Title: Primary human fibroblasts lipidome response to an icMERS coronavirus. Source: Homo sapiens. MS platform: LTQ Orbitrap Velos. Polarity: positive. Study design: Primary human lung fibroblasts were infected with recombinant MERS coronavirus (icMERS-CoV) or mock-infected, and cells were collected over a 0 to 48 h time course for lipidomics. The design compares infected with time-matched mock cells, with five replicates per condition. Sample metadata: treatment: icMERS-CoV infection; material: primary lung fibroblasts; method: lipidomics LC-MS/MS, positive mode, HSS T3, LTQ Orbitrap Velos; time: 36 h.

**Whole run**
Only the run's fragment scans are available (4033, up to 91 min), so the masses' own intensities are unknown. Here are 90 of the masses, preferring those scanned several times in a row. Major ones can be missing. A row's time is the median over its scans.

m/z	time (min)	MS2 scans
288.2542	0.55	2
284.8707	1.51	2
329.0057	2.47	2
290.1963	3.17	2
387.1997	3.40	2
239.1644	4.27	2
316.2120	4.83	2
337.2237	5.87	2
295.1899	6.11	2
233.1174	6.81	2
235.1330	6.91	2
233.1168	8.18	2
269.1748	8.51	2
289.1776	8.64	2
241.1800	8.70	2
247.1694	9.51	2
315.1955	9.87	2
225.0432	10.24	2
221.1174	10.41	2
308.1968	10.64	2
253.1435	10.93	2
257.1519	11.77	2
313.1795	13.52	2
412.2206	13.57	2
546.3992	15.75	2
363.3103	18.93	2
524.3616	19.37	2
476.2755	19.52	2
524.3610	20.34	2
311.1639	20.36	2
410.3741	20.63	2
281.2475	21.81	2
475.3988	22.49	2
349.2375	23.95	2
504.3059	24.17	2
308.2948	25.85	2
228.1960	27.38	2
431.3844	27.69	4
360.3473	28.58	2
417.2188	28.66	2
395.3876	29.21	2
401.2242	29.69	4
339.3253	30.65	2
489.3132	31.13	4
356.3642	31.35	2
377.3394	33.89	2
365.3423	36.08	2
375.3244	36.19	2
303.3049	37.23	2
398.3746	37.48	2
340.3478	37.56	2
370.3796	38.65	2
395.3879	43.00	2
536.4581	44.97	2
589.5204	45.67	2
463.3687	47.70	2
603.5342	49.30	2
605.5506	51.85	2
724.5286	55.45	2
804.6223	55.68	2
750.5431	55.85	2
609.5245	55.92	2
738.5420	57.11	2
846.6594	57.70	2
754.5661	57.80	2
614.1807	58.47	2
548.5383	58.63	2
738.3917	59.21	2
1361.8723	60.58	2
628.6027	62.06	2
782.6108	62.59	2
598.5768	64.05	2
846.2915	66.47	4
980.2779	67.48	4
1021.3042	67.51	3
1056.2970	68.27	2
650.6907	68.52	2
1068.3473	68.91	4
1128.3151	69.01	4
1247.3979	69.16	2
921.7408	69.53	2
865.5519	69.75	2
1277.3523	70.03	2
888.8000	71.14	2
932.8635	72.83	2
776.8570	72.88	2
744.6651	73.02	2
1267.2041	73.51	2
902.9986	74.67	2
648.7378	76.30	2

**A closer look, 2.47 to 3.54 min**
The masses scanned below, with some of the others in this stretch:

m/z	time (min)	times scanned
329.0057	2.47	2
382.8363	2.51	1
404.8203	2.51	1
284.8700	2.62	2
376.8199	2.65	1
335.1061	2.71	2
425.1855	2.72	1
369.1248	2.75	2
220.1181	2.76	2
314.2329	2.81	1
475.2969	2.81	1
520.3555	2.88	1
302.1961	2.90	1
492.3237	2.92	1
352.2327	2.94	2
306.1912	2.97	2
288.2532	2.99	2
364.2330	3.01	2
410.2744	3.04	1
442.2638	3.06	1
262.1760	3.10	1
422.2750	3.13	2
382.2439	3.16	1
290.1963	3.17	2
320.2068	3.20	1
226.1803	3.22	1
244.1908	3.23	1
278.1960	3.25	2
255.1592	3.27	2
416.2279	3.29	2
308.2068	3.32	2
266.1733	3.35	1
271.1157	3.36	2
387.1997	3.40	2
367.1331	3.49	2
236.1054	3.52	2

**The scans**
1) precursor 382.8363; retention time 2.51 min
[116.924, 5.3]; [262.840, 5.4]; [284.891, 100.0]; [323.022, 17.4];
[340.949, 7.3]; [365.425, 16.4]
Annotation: Likely inorganic or metal-containing ion. This scan alone may not settle the call. (p = 0.56)

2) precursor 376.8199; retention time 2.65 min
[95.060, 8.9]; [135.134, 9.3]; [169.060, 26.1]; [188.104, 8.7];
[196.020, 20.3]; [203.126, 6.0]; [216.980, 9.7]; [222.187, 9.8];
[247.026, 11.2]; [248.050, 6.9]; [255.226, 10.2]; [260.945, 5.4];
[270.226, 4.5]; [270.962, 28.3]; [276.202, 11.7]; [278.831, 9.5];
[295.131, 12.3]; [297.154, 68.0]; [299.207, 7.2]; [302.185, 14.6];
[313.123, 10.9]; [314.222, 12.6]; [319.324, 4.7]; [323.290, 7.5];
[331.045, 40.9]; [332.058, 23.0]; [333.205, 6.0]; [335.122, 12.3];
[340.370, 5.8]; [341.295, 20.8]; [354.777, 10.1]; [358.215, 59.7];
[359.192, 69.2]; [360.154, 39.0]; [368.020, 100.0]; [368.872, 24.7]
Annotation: Fragments with one fitting formula: 169.060 C7H9N2O3+, 95.060 C5H7N2+. No confident formula. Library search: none.

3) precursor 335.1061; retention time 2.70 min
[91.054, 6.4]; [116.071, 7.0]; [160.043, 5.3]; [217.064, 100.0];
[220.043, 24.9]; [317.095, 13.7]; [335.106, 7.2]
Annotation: Putatively Penicillin G (C16H18N2O4S, [M+H]+): CC1(C)SC2C(N=C(O)Cc3ccccc3)C(=O)N2C1C(=O)O.
Assigned peaks:
- 91.054 C7H7+ benzyl/tropylium
- 116.071 C5H10NO2+
- 160.043 C6H10NO2S+
- 217.064 C8H13N2O3S+
- 220.043 C11H10NO2S+
- 317.095 C16H17N2O3S+ loss of H2O
- 335.106 precursor

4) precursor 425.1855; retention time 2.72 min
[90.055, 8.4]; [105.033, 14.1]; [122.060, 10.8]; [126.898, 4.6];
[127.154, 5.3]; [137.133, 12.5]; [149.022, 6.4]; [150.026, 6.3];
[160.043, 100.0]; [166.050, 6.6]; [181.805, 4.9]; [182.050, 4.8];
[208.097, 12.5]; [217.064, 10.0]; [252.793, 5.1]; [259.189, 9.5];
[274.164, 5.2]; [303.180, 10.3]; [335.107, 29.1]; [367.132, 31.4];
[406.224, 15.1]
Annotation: Fragments with one fitting formula: 137.133 C10H17+, 122.060 C7H8NO+, 90.055 C3H8NO2+. Tentative formulas, best first: C19H29N4O5S+ 0.08. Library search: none.

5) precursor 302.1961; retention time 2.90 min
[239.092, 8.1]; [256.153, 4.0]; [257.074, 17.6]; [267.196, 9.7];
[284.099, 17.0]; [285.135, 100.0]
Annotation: The ion is C15H28NO5+. This scan alone may not settle the call. Much of the strong signal is not assigned to this ion.

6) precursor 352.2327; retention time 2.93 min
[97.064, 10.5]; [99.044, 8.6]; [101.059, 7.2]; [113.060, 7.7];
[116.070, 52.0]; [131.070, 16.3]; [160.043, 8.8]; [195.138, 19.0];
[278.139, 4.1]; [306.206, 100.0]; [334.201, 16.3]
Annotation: The ion is C16H34NO7+. This scan alone may not settle the call.

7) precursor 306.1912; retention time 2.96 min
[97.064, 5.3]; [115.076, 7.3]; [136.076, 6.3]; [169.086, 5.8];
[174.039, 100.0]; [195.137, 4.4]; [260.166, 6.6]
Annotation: Fragments with one fitting formula: 115.076 C6H11O2+. No confident formula. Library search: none.

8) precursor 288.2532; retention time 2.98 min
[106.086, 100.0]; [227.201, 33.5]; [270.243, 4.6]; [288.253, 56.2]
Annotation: [M+H]+ of C16H33NO3; probably Lauryl diethanolamide, CCCCCCCCCCCC(=O)N(CCO)CCO or a near isomer. (p = 0.83). Class: Fatty Acyls.
Candidates for C16H33NO3 [M+H]+, with the chance of each:
- Lauryl diethanolamide, CCCCCCCCCCCC(=O)N(CCO)CCO, p=0.43
- other, p=0.57
Assigned peaks:
- 106.086 C4H12NO2+
- 227.201 C14H27O2+ loss of C2H7NO
- 270.243 C16H32NO2+ loss of H2O
- 288.253 precursor

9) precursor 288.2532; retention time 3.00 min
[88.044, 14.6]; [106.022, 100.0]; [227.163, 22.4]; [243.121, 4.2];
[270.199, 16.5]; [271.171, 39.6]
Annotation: Best ion formula, uncertain: C16H34NO3+. Much of the strong signal is not assigned to this ion.

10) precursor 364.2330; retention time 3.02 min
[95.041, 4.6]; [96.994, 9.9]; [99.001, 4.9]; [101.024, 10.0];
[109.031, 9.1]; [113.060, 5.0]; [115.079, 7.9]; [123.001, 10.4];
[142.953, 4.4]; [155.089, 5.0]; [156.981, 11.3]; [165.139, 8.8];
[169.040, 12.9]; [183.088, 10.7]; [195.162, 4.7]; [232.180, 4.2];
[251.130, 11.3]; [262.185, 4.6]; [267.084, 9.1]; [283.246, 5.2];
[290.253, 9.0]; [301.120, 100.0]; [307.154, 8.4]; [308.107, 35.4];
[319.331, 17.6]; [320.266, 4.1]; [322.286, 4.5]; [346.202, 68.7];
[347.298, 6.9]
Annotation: The ion is C17H34NO7+. This scan alone may not settle the call. Much of the strong signal is not assigned to this ion.

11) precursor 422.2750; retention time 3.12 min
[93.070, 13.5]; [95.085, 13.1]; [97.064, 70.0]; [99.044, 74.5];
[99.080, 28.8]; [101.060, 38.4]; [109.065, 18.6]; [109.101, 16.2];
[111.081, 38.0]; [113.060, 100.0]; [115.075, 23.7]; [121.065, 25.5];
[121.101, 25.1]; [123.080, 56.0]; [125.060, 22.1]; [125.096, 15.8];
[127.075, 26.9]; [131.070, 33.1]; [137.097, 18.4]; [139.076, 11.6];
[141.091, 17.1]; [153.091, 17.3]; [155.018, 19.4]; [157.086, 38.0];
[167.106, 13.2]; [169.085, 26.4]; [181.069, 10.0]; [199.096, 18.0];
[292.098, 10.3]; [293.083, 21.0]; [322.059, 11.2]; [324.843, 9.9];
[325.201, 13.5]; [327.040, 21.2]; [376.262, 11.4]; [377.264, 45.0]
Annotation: Likely formula C20H36O8 ([M+NH4]+, ion C20H40NO8+). (p = 0.94).
Assigned peaks:
- 93.070 C7H9+
- 95.085 C7H11+
- 97.064 C6H9O+
- 99.044 C5H7O2+
- 99.080 C6H11O+
- 101.060 C5H9O2+
- 109.065 C7H9O+
- 109.101 C8H13+
- 111.081 C7H11O+
- 113.060 C6H9O2+
- 115.075 C6H11O2+
- 121.065 C8H9O+
- 121.101 C9H13+
- 123.080 C8H11O+
- 125.060 C7H9O2+
- 125.096 C8H13O+
- 127.075 C7H11O2+
- 131.070 C6H11O3+
- 137.097 C9H13O+
- 139.076 C8H11O2+
- 141.091 C8H13O2+
- 153.091 C9H13O2+
- 157.086 C8H13O3+
- 167.106 C10H15O2+
- 169.085 C9H13O3+
- 199.096 C10H15O4+
- 325.201 C18H29O5+

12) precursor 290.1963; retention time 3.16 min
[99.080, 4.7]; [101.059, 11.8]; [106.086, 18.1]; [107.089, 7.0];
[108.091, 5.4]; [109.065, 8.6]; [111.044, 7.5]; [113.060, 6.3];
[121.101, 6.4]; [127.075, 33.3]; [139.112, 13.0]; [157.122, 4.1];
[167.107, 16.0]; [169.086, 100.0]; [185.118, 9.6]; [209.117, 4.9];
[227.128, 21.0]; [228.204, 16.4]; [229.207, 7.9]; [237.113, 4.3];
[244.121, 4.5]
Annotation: Likely formula C14H24O5 ([M+NH4]+, ion C14H28NO5+).

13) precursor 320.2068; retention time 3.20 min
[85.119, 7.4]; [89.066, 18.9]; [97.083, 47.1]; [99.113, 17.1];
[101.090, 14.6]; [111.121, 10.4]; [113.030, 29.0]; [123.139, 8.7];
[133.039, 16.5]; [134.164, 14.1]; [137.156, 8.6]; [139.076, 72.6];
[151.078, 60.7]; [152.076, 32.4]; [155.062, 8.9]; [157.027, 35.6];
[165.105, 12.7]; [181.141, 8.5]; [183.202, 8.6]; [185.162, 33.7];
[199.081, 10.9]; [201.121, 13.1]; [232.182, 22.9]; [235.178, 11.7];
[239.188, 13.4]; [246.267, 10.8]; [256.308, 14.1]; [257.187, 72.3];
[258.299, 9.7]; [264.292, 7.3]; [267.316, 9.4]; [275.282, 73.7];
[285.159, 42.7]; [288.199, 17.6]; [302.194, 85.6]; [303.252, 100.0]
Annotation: Best ion formula, uncertain: C15H30NO6+. Another ion of the same compound would help confirm this. Much of the strong signal is not assigned to this ion.

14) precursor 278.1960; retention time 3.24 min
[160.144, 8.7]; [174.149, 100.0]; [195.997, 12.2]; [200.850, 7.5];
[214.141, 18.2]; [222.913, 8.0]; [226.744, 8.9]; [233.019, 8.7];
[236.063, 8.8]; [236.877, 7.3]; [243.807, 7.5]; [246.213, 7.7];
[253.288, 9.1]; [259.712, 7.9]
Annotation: Fragments with one fitting formula: 174.149 C9H20NO2+, 160.144 C7H18N3O+. No confident formula. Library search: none.

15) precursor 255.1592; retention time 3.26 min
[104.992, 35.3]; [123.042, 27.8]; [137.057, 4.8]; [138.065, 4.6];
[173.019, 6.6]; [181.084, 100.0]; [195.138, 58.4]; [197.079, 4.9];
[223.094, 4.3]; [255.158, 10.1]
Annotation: The ion is C14H23O4+. This scan alone may not settle the call.

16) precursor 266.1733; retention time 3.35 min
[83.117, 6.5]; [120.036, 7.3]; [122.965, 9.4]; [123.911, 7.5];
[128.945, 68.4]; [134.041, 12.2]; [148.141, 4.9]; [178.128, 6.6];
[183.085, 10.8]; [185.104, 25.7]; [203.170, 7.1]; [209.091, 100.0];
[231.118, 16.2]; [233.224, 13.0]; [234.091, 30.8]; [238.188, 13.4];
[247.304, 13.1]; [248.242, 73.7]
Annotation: Best ion formula, uncertain: C13H25NNaO3+. Another ion of the same compound would help confirm this. Much of the strong signal is not assigned to this ion.

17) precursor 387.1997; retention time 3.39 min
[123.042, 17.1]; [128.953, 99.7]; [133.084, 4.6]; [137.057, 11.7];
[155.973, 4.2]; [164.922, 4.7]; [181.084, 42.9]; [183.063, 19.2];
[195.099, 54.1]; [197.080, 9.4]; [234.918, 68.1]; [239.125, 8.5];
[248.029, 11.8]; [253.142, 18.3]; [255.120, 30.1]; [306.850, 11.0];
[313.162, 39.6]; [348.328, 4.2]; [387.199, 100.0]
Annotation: Likely formula C17H32O8 ([M+Na]+, ion C17H32NaO8+). This scan alone may not settle the call. (p = 0.71).
Assigned peaks:
- 123.042 C5H8NaO2+
- 137.057 C6H10NaO2+
- 181.084 C8H14NaO3+
- 183.063 C7H12NaO4+
- 195.099 C9H16NaO3+
- 239.125 C11H20NaO4+
- 253.142 C12H22NaO4+
- 255.120 C11H20NaO5+
- 313.162 C14H26NaO6+ loss of C3H6O2
- 387.199 precursor

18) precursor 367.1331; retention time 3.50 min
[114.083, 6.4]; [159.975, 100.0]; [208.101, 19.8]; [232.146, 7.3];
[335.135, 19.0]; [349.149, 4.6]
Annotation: The ion is C17H23N2O5S+. This scan alone may not settle the call. Much of the strong signal is not assigned to this ion.

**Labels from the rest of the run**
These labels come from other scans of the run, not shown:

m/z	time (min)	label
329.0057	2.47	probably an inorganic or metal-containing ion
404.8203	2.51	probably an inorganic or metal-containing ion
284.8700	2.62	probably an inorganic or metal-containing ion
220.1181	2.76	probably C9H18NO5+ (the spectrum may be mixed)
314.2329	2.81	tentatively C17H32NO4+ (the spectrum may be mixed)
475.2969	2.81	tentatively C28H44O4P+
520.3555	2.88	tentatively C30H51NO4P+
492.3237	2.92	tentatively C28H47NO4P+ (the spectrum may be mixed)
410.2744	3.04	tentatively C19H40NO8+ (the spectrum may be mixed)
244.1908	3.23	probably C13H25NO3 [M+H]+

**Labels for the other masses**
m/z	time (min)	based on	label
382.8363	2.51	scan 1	probably an inorganic or metal-containing ion
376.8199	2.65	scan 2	unknown
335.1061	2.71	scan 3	putatively Penicillin G, C16H18N2O4S [M+H]+
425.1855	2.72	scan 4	unknown
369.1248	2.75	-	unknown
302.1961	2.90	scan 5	probably C15H28NO5+ (the spectrum may be mixed)
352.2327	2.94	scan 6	probably C16H34NO7+
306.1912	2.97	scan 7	unknown
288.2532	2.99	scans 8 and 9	likely Lauryl diethanolamide or an isomer, C16H33NO3 [M+H]+, usually a lab contaminant
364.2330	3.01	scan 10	probably C17H34NO7+ (the spectrum may be mixed)
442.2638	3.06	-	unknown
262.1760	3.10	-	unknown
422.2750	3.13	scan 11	probably C20H36O8 [M+NH4]+
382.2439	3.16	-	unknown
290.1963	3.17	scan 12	probably C14H24O5 [M+NH4]+
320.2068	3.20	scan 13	tentatively C15H30NO6+ (the spectrum may be mixed)
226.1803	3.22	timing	probably [M+H-H2O]+ of the molecule that gives 244.1908 (C13H25NO3)
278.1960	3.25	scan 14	unknown
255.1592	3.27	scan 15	probably C14H23O4+
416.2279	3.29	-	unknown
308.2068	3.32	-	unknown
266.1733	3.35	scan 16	tentatively C13H25NNaO3+ (the spectrum may be mixed)
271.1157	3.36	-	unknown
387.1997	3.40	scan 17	probably C17H32O8 [M+Na]+
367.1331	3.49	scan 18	probably C17H23N2O5S+ (the spectrum may be mixed)
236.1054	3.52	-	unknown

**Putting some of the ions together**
- At 3.23 min, 2 masses probably come from one molecule, C13H25NO3: 244.1908 [M+H]+ and 226.1803 [M+H-H2O]+.